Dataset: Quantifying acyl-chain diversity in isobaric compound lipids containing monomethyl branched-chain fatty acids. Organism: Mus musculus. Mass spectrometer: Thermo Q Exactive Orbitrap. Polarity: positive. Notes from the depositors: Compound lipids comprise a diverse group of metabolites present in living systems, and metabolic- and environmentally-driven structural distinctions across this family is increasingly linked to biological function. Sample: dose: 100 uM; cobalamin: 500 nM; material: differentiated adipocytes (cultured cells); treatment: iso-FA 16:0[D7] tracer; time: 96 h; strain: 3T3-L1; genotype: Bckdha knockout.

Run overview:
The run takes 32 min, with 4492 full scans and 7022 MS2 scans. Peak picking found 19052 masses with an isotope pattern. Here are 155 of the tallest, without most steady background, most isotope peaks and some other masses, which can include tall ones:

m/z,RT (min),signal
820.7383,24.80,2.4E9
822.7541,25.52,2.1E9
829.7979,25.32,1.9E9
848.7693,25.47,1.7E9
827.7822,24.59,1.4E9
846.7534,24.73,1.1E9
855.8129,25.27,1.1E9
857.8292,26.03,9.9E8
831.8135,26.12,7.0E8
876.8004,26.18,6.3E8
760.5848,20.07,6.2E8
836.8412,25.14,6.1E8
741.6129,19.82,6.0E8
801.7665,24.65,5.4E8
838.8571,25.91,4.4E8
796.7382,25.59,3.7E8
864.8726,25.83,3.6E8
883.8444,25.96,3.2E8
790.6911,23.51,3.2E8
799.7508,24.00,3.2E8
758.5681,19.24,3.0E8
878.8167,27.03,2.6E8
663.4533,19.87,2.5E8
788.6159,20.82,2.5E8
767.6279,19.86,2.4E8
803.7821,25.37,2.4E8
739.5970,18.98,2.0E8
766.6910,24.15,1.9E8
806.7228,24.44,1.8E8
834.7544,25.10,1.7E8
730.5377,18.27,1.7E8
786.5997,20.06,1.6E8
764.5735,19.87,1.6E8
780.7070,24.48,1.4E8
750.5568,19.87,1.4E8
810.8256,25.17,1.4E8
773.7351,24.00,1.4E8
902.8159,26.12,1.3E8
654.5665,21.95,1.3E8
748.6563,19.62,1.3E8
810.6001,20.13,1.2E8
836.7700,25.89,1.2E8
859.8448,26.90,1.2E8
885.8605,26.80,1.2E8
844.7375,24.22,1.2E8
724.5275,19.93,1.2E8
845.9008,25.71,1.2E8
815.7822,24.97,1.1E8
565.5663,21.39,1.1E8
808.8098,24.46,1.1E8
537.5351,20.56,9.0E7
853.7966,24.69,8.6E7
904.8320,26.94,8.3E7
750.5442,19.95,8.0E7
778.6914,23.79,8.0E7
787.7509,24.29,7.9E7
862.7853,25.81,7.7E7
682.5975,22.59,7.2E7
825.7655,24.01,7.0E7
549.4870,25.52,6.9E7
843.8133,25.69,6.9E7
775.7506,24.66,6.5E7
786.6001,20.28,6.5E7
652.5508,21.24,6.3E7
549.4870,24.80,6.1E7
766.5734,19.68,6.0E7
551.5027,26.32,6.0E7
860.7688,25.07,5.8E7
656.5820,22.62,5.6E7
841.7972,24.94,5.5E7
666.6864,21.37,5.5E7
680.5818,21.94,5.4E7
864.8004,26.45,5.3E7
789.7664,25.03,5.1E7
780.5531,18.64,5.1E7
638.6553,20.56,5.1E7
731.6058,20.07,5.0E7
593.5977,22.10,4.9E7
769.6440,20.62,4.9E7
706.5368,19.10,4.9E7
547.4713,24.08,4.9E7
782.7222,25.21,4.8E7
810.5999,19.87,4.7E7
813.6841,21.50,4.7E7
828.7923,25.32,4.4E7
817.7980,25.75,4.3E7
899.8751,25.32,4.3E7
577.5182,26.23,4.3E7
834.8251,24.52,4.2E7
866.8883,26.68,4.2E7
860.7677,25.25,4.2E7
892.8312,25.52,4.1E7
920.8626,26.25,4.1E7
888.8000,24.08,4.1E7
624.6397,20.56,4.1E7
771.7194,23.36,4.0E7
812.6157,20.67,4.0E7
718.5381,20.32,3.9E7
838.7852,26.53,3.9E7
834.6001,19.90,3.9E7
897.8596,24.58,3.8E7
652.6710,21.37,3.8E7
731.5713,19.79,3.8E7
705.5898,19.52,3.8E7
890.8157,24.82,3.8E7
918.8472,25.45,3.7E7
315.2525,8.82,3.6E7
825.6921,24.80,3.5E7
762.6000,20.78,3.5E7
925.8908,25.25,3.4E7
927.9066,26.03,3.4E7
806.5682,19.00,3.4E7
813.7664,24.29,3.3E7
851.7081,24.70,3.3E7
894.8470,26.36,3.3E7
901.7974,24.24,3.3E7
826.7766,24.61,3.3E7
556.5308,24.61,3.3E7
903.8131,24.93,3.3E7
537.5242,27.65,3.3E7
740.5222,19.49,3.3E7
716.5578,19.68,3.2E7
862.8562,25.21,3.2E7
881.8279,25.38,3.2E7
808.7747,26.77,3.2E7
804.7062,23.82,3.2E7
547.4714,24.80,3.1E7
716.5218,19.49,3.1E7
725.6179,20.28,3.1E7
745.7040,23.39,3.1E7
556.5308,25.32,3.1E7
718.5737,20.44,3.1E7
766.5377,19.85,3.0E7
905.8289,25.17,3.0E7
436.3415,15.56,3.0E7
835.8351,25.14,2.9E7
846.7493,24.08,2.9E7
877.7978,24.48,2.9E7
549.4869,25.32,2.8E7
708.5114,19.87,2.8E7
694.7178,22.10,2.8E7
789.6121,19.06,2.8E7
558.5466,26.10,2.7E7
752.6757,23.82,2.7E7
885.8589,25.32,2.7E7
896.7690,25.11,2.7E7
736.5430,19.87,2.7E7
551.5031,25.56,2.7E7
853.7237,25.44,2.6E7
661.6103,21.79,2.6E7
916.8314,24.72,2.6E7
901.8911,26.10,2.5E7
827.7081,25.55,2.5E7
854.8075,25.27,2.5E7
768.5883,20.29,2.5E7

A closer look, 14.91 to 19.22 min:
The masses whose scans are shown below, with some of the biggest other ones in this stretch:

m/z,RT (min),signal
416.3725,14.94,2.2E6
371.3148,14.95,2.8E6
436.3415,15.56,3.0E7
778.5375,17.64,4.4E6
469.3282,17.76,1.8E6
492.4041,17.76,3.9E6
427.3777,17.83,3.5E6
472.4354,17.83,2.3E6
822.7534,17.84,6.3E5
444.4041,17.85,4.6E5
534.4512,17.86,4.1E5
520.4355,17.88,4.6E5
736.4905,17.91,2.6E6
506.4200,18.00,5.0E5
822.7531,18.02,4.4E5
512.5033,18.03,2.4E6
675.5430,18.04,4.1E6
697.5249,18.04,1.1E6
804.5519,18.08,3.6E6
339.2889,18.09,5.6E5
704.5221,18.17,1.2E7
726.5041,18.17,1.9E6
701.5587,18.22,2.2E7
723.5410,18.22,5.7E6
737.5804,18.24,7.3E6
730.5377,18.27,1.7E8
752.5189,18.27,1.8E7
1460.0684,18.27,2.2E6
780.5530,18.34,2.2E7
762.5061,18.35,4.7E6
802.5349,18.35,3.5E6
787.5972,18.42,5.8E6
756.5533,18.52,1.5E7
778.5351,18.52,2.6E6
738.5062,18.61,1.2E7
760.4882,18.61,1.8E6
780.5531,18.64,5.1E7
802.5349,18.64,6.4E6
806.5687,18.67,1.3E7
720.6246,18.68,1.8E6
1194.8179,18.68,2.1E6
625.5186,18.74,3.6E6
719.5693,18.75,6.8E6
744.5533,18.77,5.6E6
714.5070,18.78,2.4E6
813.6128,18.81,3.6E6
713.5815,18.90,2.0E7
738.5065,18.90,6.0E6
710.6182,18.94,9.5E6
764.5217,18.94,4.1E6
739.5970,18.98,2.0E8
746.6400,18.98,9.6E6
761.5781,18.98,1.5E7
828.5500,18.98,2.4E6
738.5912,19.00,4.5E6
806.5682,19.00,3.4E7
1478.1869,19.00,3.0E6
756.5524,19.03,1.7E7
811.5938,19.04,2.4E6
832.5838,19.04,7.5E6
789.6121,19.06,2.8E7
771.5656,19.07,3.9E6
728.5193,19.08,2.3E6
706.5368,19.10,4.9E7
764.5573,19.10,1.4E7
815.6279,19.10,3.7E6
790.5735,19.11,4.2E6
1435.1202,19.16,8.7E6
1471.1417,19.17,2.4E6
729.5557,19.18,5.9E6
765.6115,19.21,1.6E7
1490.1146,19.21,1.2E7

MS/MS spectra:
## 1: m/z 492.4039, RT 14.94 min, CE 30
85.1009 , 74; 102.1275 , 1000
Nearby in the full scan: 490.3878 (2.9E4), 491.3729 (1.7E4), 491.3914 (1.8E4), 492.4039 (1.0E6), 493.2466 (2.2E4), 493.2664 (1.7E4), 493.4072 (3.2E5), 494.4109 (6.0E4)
Tentative composition C30H54NO4+. Estimated probability 0.81.
Peak formulas, by exact mass:
- m/z 85.1009 C6H13+

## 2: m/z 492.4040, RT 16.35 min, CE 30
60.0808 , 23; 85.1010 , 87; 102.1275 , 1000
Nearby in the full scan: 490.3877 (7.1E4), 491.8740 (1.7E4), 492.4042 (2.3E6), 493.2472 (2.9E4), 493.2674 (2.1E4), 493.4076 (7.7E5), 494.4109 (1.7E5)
Tentative composition C30H54NO4+. Estimated probability 0.81.
Peak formulas, by exact mass:
- m/z 85.1010 C6H13+

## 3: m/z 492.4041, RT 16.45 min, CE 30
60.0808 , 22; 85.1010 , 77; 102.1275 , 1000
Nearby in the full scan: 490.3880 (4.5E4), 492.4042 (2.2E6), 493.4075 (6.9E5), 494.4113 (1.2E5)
Tentative composition C30H54NO4+. Estimated probability 0.81.
Peak formulas, by exact mass:
- m/z 85.1010 C6H13+

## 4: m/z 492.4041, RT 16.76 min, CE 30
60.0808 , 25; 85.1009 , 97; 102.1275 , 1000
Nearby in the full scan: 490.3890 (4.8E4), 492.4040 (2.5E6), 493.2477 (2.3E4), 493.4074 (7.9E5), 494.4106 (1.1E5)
Tentative composition C30H54NO4+. Estimated probability 0.81.
Peak formulas, by exact mass:
- m/z 85.1009 C6H13+

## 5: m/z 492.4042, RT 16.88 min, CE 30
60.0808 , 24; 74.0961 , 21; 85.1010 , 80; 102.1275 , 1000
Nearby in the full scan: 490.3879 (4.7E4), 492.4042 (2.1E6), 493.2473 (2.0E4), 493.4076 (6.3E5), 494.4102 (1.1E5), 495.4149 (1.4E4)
Tentative composition C30H54NO4+. Estimated probability 0.81.
Peak formulas, by exact mass:
- m/z 85.1010 C6H13+

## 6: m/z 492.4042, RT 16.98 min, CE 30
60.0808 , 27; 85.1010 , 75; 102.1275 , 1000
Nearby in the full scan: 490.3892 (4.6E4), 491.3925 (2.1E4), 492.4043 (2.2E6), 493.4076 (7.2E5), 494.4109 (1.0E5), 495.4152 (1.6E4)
Tentative composition C30H54NO4+. Estimated probability 0.81.
Peak formulas, by exact mass:
- m/z 85.1010 C6H13+

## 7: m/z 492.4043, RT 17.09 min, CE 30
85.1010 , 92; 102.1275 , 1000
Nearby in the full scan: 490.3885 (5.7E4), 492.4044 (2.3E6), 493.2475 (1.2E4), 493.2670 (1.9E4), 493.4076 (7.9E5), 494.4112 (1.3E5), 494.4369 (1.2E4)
Tentative composition C30H54NO4+. Estimated probability 0.81.
Peak formulas, by exact mass:
- m/z 85.1010 C6H13+

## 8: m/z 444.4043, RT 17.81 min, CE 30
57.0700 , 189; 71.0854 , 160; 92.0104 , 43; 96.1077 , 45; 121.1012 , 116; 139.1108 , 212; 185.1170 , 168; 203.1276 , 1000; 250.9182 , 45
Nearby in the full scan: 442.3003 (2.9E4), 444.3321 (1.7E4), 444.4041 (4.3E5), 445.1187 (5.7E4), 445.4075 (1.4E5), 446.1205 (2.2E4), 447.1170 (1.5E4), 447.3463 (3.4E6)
Composition C26H54NO4+; not identified further. Estimated probability 1.00.
Peak formulas, by exact mass:
- m/z 57.0700 C4H9+
- m/z 71.0854 C5H11+
- m/z 121.1012 C9H13+
- m/z 139.1108 C9H15O+
- m/z 185.1170 C10H17O3+
- m/z 203.1276 C10H19O4+

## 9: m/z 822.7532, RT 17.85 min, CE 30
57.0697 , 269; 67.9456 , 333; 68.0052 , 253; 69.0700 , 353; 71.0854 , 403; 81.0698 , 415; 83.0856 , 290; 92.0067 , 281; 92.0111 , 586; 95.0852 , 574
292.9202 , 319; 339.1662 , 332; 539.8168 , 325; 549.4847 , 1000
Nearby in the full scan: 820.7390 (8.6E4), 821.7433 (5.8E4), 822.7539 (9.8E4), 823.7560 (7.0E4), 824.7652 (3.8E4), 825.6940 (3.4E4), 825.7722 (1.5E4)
C51H100NO6+; most likely C51H96O6 as [M+NH4]+. No structure assigned. Estimated probability 1.00.
Peak formulas, by exact mass:
- m/z 57.0697 C4H9+
- m/z 69.0700 C5H9+
- m/z 71.0854 C5H11+
- m/z 81.0698 C6H9+
- m/z 83.0856 C6H11+
- m/z 95.0852 C7H11+
- m/z 549.4847 C35H65O4+

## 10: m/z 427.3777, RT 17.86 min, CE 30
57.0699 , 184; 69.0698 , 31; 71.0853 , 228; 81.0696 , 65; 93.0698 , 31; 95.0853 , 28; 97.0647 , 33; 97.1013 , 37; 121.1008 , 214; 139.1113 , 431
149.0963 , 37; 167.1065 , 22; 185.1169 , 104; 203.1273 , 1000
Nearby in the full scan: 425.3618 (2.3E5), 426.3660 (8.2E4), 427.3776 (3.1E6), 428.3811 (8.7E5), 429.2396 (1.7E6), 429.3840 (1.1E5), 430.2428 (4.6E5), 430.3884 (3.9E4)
C26H51O4+; most likely C26H50O4 as [M+H]+. No structure assigned. Estimated probability 0.98.
Candidates for C26H50O4 [M+H]+, with the chance of each:
- bis (2ethylhexyl) sebacate, CCCCC(CC)COC(=O)CCCCCCCCC(=O)OCC(CC)CCCC, p=0.11
- Dioctyl sebacate, CCCCCCCCOC(=O)CCCCCCCCC(=O)OCCCCCCCC, p=0.08
- other, p=0.81
Peak formulas, by exact mass:
- m/z 57.0699 C4H9+
- m/z 71.0853 C5H11+
- m/z 81.0696 C6H9+
- m/z 121.1008 C9H13+
- m/z 139.1113 C9H15O+
- m/z 185.1169 C10H17O3+
- m/z 203.1273 C10H19O4+

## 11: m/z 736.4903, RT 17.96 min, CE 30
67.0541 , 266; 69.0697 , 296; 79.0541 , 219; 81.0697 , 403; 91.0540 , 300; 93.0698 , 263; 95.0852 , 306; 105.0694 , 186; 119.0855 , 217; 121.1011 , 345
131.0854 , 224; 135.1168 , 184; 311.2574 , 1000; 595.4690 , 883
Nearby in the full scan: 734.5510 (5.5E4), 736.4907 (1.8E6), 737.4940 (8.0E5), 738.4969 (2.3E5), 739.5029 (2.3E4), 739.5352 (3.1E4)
Composition C41H71NO8P+; not identified further. Estimated probability 1.00.
Peak formulas, by exact mass:
- m/z 67.0541 C5H7+
- m/z 69.0697 C5H9+
- m/z 79.0541 C6H7+
- m/z 81.0697 C6H9+
- m/z 91.0540 C7H7+
- m/z 93.0698 C7H9+
- m/z 95.0852 C7H11+
- m/z 105.0694 C8H9+
- m/z 119.0855 C9H11+
- m/z 121.1011 C9H13+
- m/z 131.0854 C10H11+
- m/z 135.1168 C10H15+
- m/z 311.2574 C19H35O3+

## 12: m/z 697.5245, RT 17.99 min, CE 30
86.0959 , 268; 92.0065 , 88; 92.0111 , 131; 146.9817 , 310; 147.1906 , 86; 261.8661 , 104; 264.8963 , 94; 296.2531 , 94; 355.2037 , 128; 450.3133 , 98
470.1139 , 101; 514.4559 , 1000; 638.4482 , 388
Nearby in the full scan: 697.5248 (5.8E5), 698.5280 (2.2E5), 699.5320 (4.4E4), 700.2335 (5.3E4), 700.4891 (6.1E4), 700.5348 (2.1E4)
Composition C37H75N2NaO6P+; not identified further.

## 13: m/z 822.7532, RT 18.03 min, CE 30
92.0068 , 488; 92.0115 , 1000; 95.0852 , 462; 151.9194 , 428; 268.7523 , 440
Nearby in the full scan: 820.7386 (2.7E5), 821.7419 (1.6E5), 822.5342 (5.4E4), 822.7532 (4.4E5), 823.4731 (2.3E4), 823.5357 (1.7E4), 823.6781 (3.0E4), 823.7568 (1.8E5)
Composition C51H100NO6+; not identified further. A better scan would help confirm this.

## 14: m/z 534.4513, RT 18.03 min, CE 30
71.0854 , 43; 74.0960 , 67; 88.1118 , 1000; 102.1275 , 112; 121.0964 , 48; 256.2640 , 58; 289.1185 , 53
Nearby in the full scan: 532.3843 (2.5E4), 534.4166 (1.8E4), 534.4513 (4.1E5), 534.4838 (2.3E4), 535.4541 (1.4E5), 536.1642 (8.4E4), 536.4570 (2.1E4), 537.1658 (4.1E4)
Ranked ion formulas (unconfirmed): C33H60NO4+, score 0.89. Assuming C33H60NO4+: assigned product ions: 102.1275 C6H16N+, 88.1118 C5H14N+, 74.0960 C4H12N+, 71.0854 C5H11+. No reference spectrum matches.

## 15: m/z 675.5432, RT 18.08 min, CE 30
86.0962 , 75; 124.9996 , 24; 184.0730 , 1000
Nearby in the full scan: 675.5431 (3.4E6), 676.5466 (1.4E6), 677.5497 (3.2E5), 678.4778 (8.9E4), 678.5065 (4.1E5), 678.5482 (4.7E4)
Composition C37H76N2O6P+; not identified further. Estimated probability 1.00.
Peak formulas, by exact mass:
- m/z 86.0962 C5H12N+
- m/z 184.0730 C5H15NO4P+

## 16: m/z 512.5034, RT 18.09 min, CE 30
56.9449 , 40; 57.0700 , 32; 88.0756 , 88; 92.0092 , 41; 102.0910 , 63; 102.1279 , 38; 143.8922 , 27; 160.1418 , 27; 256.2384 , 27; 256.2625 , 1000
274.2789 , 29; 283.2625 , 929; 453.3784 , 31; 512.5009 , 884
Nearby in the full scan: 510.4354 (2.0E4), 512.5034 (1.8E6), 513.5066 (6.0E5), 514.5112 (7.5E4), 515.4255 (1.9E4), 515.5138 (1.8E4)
Composition C32H66NO3+; not identified further. Estimated probability 0.99.
Peak formulas, by exact mass:
- m/z 88.0756 C4H10NO+
- m/z 102.0910 C5H12NO+
- m/z 256.2625 C16H34NO+
- m/z 283.2625 C18H35O2+
- m/z 512.5009 precursor

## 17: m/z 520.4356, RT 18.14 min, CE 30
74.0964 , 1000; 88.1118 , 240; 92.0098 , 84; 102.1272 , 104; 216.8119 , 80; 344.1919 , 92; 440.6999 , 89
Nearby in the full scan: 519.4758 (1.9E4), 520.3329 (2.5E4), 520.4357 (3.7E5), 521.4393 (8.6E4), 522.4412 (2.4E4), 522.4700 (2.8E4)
Tentative composition C32H58NO4+. Estimated probability 0.65.

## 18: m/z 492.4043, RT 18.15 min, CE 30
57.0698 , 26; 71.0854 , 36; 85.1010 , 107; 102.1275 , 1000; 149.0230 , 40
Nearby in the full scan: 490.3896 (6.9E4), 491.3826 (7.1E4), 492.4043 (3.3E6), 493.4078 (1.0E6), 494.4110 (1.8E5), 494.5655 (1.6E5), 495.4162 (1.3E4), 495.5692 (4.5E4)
Tentative composition C30H54NO4+. Estimated probability 0.81.
Peak formulas, by exact mass:
- m/z 85.1010 C6H13+

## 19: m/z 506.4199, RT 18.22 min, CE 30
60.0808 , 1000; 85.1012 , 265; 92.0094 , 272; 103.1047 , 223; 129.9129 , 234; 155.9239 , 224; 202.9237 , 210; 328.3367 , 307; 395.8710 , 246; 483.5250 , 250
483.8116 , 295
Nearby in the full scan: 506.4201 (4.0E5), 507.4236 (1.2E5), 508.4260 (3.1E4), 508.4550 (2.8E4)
Tentative composition C31H56NO4+.

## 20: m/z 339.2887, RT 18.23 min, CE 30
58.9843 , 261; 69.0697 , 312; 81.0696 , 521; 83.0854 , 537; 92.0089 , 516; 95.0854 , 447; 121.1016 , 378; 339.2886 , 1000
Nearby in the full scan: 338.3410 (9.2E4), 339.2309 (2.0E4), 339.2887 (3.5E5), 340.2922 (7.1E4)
Composition C21H39O3+; not identified further. May be an in-source fragment. Estimated probability 1.00.
Peak formulas, by exact mass:
- m/z 69.0697 C5H9+
- m/z 81.0696 C6H9+
- m/z 83.0854 C6H11+
- m/z 95.0854 C7H11+
- m/z 121.1016 C9H13+
- m/z 339.2886 precursor

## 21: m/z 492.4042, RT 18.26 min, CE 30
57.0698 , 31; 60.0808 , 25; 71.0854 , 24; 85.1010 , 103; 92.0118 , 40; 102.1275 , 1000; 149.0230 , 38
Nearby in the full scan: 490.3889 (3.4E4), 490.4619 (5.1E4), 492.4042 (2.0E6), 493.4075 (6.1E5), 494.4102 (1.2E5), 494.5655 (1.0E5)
Tentative composition C30H54NO4+. Estimated probability 0.81.
Peak formulas, by exact mass:
- m/z 85.1010 C6H13+

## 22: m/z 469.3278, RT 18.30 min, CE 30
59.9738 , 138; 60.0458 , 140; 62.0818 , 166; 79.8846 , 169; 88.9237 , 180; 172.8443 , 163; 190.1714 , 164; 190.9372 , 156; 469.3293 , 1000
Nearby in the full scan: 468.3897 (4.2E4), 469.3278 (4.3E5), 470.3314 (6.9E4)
Tentative composition C28H46NaO4+. This ion alone may not settle the call.

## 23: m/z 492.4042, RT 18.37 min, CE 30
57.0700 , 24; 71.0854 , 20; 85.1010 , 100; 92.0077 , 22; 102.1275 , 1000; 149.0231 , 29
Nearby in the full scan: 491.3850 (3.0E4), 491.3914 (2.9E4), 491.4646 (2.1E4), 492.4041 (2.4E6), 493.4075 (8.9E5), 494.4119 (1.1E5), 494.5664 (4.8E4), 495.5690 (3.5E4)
Tentative composition C30H54NO4+. Estimated probability 0.81.
Peak formulas, by exact mass:
- m/z 85.1010 C6H13+

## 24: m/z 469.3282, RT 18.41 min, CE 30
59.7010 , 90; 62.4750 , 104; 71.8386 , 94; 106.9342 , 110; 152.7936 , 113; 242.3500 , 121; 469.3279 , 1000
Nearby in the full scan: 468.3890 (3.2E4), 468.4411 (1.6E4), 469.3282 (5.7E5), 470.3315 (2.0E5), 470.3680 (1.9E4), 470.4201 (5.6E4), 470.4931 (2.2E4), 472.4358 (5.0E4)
Tentative composition C28H46NaO4+. This ion alone may not settle the call.

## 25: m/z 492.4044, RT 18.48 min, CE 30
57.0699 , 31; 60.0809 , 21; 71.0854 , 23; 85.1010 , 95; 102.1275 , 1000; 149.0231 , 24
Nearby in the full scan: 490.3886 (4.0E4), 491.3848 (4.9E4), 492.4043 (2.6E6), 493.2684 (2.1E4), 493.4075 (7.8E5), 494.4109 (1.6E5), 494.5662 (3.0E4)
Tentative composition C30H54NO4+. Estimated probability 0.81.
Peak formulas, by exact mass:
- m/z 85.1010 C6H13+

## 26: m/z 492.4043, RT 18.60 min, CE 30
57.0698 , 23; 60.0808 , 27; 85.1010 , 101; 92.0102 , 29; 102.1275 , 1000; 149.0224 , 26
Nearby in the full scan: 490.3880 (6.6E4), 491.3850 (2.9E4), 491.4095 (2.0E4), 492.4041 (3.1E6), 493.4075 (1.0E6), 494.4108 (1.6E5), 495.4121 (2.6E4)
Tentative composition C30H54NO4+. Estimated probability 0.81.
Peak formulas, by exact mass:
- m/z 85.1010 C6H13+

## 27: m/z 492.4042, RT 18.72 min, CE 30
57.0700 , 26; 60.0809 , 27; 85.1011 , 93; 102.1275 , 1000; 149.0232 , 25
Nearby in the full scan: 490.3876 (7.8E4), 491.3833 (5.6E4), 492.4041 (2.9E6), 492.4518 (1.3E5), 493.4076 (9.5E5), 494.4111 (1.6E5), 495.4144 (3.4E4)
Tentative composition C30H54NO4+. Estimated probability 0.81.
Peak formulas, by exact mass:
- m/z 85.1011 C6H13+

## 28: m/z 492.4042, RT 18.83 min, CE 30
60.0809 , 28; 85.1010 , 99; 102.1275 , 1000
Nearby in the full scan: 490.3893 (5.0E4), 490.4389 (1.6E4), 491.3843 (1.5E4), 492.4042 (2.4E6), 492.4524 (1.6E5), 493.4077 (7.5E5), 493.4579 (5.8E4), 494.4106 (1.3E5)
Tentative composition C30H54NO4+. Estimated probability 0.81.
Peak formulas, by exact mass:
- m/z 85.1010 C6H13+

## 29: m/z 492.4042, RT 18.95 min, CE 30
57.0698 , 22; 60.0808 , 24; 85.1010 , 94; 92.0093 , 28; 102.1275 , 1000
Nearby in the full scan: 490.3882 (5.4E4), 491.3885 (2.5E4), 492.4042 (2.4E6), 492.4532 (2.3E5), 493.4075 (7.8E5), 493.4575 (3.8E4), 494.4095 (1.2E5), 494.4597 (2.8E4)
Tentative composition C30H54NO4+. Estimated probability 0.81.
Peak formulas, by exact mass:
- m/z 85.1010 C6H13+

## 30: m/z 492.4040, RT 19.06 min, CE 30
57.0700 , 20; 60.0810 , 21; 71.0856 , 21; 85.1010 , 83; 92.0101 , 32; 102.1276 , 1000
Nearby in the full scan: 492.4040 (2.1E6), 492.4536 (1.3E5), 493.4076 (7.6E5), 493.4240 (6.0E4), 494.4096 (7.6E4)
Tentative composition C30H54NO4+. Estimated probability 0.81.
Peak formulas, by exact mass:
- m/z 85.1010 C6H13+

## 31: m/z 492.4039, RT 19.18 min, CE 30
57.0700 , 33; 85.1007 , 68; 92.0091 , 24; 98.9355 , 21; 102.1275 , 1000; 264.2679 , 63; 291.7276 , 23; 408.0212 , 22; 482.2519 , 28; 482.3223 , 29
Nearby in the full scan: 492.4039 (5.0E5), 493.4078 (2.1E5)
Tentative composition C30H54NO4+. Estimated probability 0.81.
Peak formulas, by exact mass:
- m/z 85.1007 C6H13+
- m/z 264.2679 C18H34N+

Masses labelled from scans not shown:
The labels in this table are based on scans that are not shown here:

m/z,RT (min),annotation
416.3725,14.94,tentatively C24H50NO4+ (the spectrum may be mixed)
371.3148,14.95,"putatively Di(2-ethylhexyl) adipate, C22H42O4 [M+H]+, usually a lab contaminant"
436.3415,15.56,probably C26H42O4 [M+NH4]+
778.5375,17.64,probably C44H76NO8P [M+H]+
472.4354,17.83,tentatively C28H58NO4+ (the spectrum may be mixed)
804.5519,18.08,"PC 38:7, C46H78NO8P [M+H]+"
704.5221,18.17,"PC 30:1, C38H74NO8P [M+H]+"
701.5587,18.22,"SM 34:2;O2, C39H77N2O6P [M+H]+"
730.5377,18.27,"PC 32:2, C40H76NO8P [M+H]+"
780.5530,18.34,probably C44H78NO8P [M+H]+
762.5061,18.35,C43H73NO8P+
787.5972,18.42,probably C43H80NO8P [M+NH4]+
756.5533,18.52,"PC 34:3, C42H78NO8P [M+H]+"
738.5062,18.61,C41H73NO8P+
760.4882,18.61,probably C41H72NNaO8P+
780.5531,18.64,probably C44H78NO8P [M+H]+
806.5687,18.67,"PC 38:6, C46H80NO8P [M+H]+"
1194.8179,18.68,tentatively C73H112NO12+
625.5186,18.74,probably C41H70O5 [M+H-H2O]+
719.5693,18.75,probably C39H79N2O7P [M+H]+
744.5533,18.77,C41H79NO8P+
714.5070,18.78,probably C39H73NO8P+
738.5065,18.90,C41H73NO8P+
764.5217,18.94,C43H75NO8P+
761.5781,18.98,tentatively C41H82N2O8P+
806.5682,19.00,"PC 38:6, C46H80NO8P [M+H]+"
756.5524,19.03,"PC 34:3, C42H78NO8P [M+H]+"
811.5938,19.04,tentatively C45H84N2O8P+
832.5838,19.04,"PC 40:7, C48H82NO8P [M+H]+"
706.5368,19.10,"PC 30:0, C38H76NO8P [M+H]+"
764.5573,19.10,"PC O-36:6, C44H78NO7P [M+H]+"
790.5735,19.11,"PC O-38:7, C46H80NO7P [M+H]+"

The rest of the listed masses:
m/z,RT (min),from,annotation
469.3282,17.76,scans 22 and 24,tentatively C28H46NaO4+
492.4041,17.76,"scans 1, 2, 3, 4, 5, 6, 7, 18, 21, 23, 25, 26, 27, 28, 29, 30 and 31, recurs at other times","tentatively C30H54NO4+ (perhaps background, or a peak's tail)"
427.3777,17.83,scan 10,probably C26H50O4 [M+H]+
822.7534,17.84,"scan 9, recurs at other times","probably C51H96O6 [M+NH4]+ (perhaps background, or a peak's tail)"
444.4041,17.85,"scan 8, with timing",probably [M+NH4]+ of the molecule that gives 427.3777 (C26H50O4)
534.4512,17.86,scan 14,unlabelled
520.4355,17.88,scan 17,tentatively C32H58NO4+
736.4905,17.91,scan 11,C41H71NO8P+
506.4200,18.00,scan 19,tentatively C31H56NO4+
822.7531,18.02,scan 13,probably C51H100NO6+
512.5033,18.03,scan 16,C32H66NO3+
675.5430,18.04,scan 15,C37H76N2O6P+
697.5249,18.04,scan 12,probably C37H75N2NaO6P+
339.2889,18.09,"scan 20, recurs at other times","C21H39O3+ (perhaps background, or a peak's tail)"
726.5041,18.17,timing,probably [M+Na]+ of the molecule that gives 704.5221 (PC 30:1)
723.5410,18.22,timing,probably [M+Na]+ of the molecule that gives 701.5587 (SM 34:2;O2)
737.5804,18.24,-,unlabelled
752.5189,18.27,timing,probably [M+Na]+ of the molecule that gives 730.5377 (PC 32:2)
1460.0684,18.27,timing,probably [2M+H]+ of the molecule that gives 730.5377 (PC 32:2)
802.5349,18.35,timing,probably [M+Na]+ of the molecule that gives 780.5530 (C44H78NO8P)
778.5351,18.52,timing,probably [M+Na]+ of the molecule that gives 756.5533 (PC 34:3)
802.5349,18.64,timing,probably [M+Na]+ of the molecule that gives 780.5531 (C44H78NO8P)
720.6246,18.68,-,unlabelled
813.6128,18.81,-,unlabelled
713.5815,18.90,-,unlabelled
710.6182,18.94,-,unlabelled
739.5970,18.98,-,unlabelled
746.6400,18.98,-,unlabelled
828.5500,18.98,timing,probably [M+Na]+ of the molecule that gives 806.5682 (PC 38:6)
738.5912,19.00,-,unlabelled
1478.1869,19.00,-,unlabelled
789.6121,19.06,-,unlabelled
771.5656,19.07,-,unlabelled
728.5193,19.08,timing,probably [M+Na]+ of the molecule that gives 706.5368 (PC 30:0)
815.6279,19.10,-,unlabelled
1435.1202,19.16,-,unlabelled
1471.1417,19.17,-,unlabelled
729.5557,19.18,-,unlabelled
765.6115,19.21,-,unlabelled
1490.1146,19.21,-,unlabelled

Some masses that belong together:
- At 17.83 min, 2 masses probably come from one molecule, C26H50O4: 427.3777 [M+H]+ and 444.4041 [M+NH4]+.
- At 18.17 min, 2 masses probably come from one molecule, PC 30:1 (C38H74NO8P): 704.5221 [M+H]+ and 726.5041 [M+Na]+.
- At 18.22 min, 2 masses probably come from one molecule, SM 34:2;O2 (C39H77N2O6P): 701.5587 [M+H]+ and 723.5410 [M+Na]+.
- At 18.27 min, 3 masses probably come from one molecule, PC 32:2 (C40H76NO8P): 730.5377 [M+H]+, 752.5189 [M+Na]+ and 1460.0684 [2M+H]+.
- At 18.34 min, 2 masses probably come from one molecule, C44H78NO8P: 780.5530 [M+H]+ and 802.5349 [M+Na]+.
- At 18.52 min, 2 masses probably come from one molecule, PC 34:3 (C42H78NO8P): 756.5533 [M+H]+ and 778.5351 [M+Na]+.
- At 18.64 min, 2 masses probably come from one molecule, C44H78NO8P: 780.5531 [M+H]+ and 802.5349 [M+Na]+.
- At 19.00 min, 2 masses probably come from one molecule, PC 38:6 (C46H80NO8P): 806.5682 [M+H]+ and 828.5500 [M+Na]+.
- At 19.10 min, 2 masses probably come from one molecule, PC 30:0 (C38H76NO8P): 706.5368 [M+H]+ and 728.5193 [M+Na]+.